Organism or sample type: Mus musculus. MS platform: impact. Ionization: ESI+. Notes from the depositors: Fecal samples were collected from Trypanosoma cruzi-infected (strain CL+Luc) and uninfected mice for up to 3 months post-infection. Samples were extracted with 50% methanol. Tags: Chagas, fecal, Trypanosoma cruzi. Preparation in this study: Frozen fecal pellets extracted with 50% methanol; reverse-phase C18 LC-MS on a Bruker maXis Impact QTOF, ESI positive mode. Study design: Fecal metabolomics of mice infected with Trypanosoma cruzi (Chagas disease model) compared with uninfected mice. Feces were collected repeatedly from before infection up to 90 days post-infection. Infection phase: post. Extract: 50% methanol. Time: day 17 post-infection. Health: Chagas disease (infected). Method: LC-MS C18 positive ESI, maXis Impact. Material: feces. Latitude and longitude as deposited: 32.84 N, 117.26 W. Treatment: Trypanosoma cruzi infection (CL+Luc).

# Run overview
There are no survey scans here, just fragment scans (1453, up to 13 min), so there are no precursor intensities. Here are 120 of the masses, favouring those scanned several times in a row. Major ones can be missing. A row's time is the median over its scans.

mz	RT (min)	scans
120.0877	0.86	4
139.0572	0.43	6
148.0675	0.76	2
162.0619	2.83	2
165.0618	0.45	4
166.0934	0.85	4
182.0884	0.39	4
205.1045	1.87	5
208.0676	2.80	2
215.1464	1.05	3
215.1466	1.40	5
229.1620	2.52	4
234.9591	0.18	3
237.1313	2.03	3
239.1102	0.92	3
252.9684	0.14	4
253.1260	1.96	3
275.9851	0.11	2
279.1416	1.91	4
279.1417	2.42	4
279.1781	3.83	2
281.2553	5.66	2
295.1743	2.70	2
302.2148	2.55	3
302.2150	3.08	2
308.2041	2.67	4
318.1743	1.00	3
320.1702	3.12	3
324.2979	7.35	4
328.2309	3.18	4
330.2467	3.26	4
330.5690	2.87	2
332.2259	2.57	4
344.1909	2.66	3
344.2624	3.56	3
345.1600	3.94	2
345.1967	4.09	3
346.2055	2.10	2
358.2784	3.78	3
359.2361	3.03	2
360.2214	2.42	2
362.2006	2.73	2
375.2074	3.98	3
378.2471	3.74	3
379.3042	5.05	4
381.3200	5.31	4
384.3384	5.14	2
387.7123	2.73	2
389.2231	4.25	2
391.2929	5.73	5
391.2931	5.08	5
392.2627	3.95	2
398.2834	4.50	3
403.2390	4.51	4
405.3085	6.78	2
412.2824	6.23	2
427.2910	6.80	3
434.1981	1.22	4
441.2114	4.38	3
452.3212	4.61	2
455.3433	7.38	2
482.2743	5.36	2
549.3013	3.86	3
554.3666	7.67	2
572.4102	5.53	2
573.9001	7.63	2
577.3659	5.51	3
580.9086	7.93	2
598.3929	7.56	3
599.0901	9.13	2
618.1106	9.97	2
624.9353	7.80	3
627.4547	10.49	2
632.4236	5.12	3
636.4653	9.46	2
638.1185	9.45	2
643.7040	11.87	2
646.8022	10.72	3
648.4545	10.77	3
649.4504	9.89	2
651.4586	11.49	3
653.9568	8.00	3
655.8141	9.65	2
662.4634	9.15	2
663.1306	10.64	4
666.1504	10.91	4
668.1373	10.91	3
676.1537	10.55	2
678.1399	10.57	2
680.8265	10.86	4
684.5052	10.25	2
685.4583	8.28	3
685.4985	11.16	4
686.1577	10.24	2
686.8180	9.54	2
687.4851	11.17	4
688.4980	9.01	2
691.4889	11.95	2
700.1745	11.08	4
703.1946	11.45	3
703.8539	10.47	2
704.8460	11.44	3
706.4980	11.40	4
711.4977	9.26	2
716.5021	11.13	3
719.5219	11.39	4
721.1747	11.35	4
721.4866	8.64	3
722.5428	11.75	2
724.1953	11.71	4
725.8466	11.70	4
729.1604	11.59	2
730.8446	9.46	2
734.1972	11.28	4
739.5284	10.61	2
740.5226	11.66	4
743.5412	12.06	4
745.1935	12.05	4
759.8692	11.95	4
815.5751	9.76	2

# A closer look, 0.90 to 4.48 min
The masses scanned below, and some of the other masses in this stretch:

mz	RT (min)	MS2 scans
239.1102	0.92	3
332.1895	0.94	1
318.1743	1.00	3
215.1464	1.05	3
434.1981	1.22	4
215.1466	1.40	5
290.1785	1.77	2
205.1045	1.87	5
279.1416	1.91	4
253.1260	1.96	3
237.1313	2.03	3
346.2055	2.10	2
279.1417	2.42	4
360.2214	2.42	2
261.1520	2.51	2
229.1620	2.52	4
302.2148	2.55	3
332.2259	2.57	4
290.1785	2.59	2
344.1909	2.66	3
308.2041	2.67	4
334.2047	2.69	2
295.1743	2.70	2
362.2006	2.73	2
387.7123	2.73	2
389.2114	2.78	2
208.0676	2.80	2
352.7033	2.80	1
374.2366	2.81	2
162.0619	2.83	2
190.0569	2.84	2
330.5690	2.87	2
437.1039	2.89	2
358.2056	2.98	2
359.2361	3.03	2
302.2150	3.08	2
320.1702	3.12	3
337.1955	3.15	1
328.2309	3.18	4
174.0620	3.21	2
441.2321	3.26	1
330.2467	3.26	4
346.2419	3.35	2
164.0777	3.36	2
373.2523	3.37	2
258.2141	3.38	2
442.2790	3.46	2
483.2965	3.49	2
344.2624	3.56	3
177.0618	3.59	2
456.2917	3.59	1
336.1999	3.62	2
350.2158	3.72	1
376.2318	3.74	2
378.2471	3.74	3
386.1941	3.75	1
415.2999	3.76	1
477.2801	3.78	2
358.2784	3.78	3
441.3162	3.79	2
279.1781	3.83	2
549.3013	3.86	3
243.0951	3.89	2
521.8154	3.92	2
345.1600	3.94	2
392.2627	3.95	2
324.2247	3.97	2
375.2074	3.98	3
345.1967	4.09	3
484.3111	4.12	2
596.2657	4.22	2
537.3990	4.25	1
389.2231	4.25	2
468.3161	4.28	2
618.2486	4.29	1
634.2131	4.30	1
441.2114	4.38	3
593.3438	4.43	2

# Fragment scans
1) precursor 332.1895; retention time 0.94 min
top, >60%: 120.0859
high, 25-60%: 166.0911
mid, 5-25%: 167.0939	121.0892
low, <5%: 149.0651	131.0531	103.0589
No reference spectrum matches. Formula candidates: C16H30NO4S+ 0.36.

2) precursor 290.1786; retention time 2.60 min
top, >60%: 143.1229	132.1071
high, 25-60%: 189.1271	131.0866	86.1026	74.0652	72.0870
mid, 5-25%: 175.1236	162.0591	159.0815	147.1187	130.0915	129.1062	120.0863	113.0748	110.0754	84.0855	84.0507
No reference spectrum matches. No formula scored well. By mass alone: 147.1187 C11H15+, 131.0866 C10H11+.

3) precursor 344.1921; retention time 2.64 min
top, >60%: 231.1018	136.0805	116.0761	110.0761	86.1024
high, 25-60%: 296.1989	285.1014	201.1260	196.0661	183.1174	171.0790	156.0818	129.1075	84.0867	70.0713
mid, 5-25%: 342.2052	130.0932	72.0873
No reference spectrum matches. No formula scored well. By mass alone: 156.0818 C11H10N+.

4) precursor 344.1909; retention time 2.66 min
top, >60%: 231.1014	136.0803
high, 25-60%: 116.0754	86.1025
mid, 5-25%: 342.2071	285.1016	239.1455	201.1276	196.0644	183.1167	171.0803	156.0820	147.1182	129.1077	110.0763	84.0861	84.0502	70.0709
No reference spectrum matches. No formula scored well. By mass alone: 156.0820 C11H10N+, 147.1182 C11H15+.

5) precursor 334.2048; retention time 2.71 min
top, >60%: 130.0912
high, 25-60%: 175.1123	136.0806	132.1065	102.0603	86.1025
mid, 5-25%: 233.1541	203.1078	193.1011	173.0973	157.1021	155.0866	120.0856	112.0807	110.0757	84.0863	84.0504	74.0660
Best ion formula, uncertain: C16H32NO4S+. The call may need more than this one scan. Much of the strong signal is not assigned to this ion.

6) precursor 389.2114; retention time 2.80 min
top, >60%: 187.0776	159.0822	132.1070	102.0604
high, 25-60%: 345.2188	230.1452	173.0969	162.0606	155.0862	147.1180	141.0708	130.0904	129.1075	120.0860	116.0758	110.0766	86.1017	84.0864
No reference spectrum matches. No formula scored well. By mass alone: 147.1180 C11H15+, 141.0708 C11H9+.

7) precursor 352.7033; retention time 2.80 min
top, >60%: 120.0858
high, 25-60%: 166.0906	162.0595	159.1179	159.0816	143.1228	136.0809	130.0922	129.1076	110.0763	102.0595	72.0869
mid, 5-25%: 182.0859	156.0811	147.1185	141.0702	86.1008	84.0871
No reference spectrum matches. No formula scored well. By mass alone: 147.1185 C11H15+.

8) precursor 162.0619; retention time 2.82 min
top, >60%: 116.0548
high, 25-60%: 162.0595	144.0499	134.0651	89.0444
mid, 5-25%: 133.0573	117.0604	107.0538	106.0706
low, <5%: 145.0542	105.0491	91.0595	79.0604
Likely formula C6H11NO2S ([M+H]+, ion C6H12NO2S+).
Annotated peaks:
  162.0595: precursor
  144.0499: C6H10NOS+
  134.0651: C5H12NOS+
  116.0548: C5H10NS+
  107.0538: C4H11OS+
  106.0706: C4H12NS+

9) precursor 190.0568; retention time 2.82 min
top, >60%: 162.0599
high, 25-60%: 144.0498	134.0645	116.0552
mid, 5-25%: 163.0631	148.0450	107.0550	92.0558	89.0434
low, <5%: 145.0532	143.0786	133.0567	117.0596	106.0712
Reads as aluminium adduct ion (AlC10H11O2+).

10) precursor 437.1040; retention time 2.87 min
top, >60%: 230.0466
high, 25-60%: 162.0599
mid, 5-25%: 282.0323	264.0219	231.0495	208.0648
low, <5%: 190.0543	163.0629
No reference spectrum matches. Formula candidates: C19H21N2O8S+ 0.12.

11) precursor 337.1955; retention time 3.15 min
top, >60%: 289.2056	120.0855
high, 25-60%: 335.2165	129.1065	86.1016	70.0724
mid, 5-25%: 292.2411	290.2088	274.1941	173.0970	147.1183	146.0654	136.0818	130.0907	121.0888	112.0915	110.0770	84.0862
Reads as calcium adduct ion (CaC14H35NO3S+).

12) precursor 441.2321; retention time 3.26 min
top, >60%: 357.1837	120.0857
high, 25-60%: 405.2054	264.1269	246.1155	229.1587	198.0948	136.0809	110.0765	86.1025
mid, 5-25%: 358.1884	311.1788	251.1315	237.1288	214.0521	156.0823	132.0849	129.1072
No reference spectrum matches. No formula scored well. By mass alone: 156.0823 C11H10N+.

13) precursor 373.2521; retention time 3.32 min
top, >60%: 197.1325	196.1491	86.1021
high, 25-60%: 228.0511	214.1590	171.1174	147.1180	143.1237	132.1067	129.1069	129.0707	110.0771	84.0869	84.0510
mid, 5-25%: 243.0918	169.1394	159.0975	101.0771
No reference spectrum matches. No formula scored well. By mass alone: 147.1180 C11H15+, 129.0707 C10H9+.

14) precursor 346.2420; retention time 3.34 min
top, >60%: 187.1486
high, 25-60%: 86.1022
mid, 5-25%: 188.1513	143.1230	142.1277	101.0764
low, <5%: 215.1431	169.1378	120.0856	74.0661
Best ion formula, uncertain: C21H32NO3+. A better scan would help confirm this.
Annotated peaks:
  187.1486: C14H19+

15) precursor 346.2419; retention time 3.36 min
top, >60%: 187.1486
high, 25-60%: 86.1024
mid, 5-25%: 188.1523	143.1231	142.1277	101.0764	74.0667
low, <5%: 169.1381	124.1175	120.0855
Best ion formula, uncertain: C21H32NO3+. A better scan would help confirm this.
Annotated peaks:
  187.1486: C14H19+

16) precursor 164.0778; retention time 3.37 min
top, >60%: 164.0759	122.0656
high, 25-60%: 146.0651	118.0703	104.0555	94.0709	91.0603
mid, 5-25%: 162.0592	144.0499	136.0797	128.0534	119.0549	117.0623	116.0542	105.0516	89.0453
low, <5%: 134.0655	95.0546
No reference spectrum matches. No formula scored well. Neutral losses: C2H4O2 to 104.0555, C2H5NO2 to 89.0453.

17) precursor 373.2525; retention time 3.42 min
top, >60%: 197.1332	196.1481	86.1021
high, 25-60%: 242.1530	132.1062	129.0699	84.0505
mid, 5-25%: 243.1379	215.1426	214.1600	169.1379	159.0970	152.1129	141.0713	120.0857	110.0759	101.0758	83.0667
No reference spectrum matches. No formula scored well. By mass alone: 141.0713 C11H9+.

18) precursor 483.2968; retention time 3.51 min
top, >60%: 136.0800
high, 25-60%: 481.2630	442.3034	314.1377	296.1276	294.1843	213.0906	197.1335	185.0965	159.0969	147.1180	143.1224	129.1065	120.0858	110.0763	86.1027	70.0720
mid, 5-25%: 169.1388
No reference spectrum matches. No formula scored well. By mass alone: 147.1180 C11H15+.

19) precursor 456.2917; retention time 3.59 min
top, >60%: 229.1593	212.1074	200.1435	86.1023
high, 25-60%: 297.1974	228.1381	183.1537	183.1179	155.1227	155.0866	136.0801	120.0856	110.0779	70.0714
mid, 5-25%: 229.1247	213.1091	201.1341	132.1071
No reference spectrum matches. No formula scored well. By mass alone: 155.0866 C12H11+.

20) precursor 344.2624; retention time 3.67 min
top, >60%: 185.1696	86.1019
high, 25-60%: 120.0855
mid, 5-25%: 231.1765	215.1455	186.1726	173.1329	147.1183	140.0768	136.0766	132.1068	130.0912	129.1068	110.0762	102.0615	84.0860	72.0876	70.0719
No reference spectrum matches. No formula scored well. By mass alone: 147.1183 C11H15+.

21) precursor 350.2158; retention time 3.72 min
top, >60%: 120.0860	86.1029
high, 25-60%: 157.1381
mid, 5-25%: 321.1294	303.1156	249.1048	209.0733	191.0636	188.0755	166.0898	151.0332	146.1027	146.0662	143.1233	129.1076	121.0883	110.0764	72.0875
Best ion formula, uncertain: C20H32NO2S+. A better scan would help confirm this. Much of the strong signal is not assigned to this ion.

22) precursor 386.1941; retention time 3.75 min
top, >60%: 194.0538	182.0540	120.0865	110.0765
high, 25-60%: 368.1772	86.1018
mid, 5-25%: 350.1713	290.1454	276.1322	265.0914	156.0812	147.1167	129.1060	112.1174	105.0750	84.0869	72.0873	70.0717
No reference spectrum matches. No formula scored well. Neutral losses: 2 H2O to 350.1713.

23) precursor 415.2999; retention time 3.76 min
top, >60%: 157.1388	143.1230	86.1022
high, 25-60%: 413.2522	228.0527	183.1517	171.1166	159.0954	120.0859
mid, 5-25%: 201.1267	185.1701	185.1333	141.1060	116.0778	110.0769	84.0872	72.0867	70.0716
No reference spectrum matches. No formula scored well.

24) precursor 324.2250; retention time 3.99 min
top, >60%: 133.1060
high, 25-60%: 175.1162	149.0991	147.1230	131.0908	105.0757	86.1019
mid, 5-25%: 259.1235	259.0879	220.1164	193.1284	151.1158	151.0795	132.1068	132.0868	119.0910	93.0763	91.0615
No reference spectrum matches. No formula scored well.

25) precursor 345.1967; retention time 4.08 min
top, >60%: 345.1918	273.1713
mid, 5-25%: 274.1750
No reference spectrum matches. Formula candidates: C15H29N4O3S+ 0.12.

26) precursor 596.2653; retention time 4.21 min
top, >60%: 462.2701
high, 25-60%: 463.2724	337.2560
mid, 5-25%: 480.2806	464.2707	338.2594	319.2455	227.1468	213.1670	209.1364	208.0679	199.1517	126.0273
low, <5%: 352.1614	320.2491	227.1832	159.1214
Tentatively 3-Sulfocholyltaurine, CC(CCC(=O)NCCS(=O)(=O)O)C1CCC2C3C(O)CC4CC(OS(=O)(=O)O)CCC4(C)C3CC(O)C12C or a related isomer (C26H45NO10S2, [M+H]+). Class: Steroids and steroid derivatives.
Candidates for C26H45NO10S2 [M+H]+, with the chance of each:
  3-Sulfocholyltaurine, CC(CCC(=O)NCCS(=O)(=O)O)C1CCC2C3C(O)CC4CC(OS(=O)(=O)O)CCC4(C)C3CC(O)C12C 0.40
  CC(CCC(=O)NCCS(=O)(=O)O)C1CCC2C3C(OS(=O)(=O)O)CC4CC(O)CCC4(C)C3CC(O)C12C 0.13
  CC(CCC(=O)NCCS(=O)(=O)O)C1CCC2C3C(OS(=O)(=O)O)C(O)C4CC(O)CCC4(C)C3CCC12C 0.06
  none of these 0.41
Annotated peaks:
  227.1832: C14H27S+
  227.1468: C13H23OS+
  209.1364: C13H21S+
  199.1517: C12H23S+

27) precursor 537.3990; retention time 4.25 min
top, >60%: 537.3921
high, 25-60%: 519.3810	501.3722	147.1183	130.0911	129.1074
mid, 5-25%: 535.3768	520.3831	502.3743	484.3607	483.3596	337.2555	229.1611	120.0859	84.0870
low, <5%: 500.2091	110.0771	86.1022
Best ion formula, uncertain: C35H53O4+.

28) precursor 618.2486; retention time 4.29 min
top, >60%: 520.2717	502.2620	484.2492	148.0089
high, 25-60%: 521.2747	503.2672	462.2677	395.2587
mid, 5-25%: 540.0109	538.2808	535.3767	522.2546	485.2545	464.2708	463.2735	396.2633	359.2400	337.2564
Appears at about the same time as scan 26, and together they fit one molecule, C26H45NO10S2, as [M+H]+ there and [M+Na]+ here. From this scan alone: Best ion formula, uncertain: C26H46NNaO10PS+.
Candidates for C26H46NO10PS [M+Na]+, with the chance of each:
  CC(CCC(=O)NCCS(=O)(=O)O)C1CCC2C3C(O)CC4CC(OP(=O)(O)O)CCC4(C)C3CC(O)C12C 0.15
  none of these 0.85

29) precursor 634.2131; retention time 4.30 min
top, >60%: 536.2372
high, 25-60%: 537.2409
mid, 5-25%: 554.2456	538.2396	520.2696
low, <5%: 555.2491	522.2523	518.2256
Best ion formula, uncertain: C26H45KNO10S2+. This ion alone may not settle the call.
Annotated peaks:
  520.2696: C26H43KNO7+

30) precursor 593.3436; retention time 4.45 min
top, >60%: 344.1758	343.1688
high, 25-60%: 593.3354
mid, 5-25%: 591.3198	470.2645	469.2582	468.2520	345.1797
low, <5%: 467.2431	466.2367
Likely formula C33H44N4O6 ([M+H]+, ion C33H45N4O6+). Class: Tetrapyrroles and derivatives.
Candidates for C33H44N4O6 [M+H]+, with the chance of each:
  CCC1=C(C)C(=O)NC1CC1=NC(=Cc2[nH]c(CC3NC(=O)C(CC)C3C)c(C)c2CCC(=O)O)C(CCC(=O)O)=C1C (in silico) 0.12
  CCC=C(C)C(Cc1[nH]c(C=C2N=C(CC3NC(=O)C(C)=C3CC)C(C)=C2CCC(=O)O)c(CCC(=O)O)c1C)NC=O 0.04
  none of these 0.84
Annotated peaks:
  593.3354: precursor
  469.2582: C28H37O6+
  467.2431: C28H35O6+
  344.1758: C22H22N3O+

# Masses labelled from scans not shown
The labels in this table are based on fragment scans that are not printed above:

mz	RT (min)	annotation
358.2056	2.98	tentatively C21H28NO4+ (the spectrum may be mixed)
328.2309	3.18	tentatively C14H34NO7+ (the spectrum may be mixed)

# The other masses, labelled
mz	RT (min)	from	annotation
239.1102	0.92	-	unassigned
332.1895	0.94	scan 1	unassigned
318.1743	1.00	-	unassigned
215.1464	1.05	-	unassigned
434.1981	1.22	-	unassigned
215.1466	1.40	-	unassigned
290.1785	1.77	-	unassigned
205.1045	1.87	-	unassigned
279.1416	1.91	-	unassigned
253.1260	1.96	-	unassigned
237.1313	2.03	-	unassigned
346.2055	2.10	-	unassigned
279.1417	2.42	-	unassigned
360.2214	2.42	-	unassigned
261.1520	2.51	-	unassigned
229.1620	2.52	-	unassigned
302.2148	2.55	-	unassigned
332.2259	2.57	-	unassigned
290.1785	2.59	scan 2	unassigned
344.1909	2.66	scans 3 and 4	unassigned
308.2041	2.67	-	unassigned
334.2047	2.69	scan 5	tentatively C16H32NO4S+ (the spectrum may be mixed)
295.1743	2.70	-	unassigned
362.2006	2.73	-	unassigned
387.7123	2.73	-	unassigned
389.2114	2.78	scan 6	unassigned
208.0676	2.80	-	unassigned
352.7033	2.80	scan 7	unassigned
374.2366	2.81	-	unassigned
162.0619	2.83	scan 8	probably C6H11NO2S [M+H]+
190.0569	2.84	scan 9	probably an aluminium adduct ion
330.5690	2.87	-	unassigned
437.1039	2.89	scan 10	unassigned
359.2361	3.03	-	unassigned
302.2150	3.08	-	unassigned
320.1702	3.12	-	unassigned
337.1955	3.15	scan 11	probably a calcium adduct ion
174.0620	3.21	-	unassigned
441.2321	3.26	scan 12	unassigned
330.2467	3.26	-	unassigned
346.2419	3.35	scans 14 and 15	tentatively C21H32NO3+
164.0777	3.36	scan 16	unassigned
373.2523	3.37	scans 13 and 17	unassigned
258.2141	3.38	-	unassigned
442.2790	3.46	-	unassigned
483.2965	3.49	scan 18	unassigned
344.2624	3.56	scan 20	unassigned
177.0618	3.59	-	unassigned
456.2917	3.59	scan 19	unassigned
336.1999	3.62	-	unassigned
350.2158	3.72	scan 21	tentatively C20H32NO2S+ (the spectrum may be mixed)
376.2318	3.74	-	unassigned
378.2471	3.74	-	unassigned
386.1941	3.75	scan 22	unassigned
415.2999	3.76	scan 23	unassigned
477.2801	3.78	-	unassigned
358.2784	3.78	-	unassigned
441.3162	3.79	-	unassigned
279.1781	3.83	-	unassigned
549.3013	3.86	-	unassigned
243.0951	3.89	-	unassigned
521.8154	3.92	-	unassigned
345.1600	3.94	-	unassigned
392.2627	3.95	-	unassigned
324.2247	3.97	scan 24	unassigned
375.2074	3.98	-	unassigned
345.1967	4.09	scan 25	unassigned
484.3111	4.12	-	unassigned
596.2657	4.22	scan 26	tentatively 3-Sulfocholyltaurine or an isomer, C26H45NO10S2 [M+H]+
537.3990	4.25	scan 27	tentatively C35H53O4+
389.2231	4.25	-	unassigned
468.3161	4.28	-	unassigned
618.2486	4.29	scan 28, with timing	tentatively C26H46NNaO10PS+, though it may just be [M+Na]+ of the molecule that gives 596.2657 (tentatively 3-Sulfocholyltaurine or an isomer)
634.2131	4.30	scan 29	tentatively C26H45KNO10S2+
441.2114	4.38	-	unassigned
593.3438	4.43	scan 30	probably C33H44N4O6 [M+H]+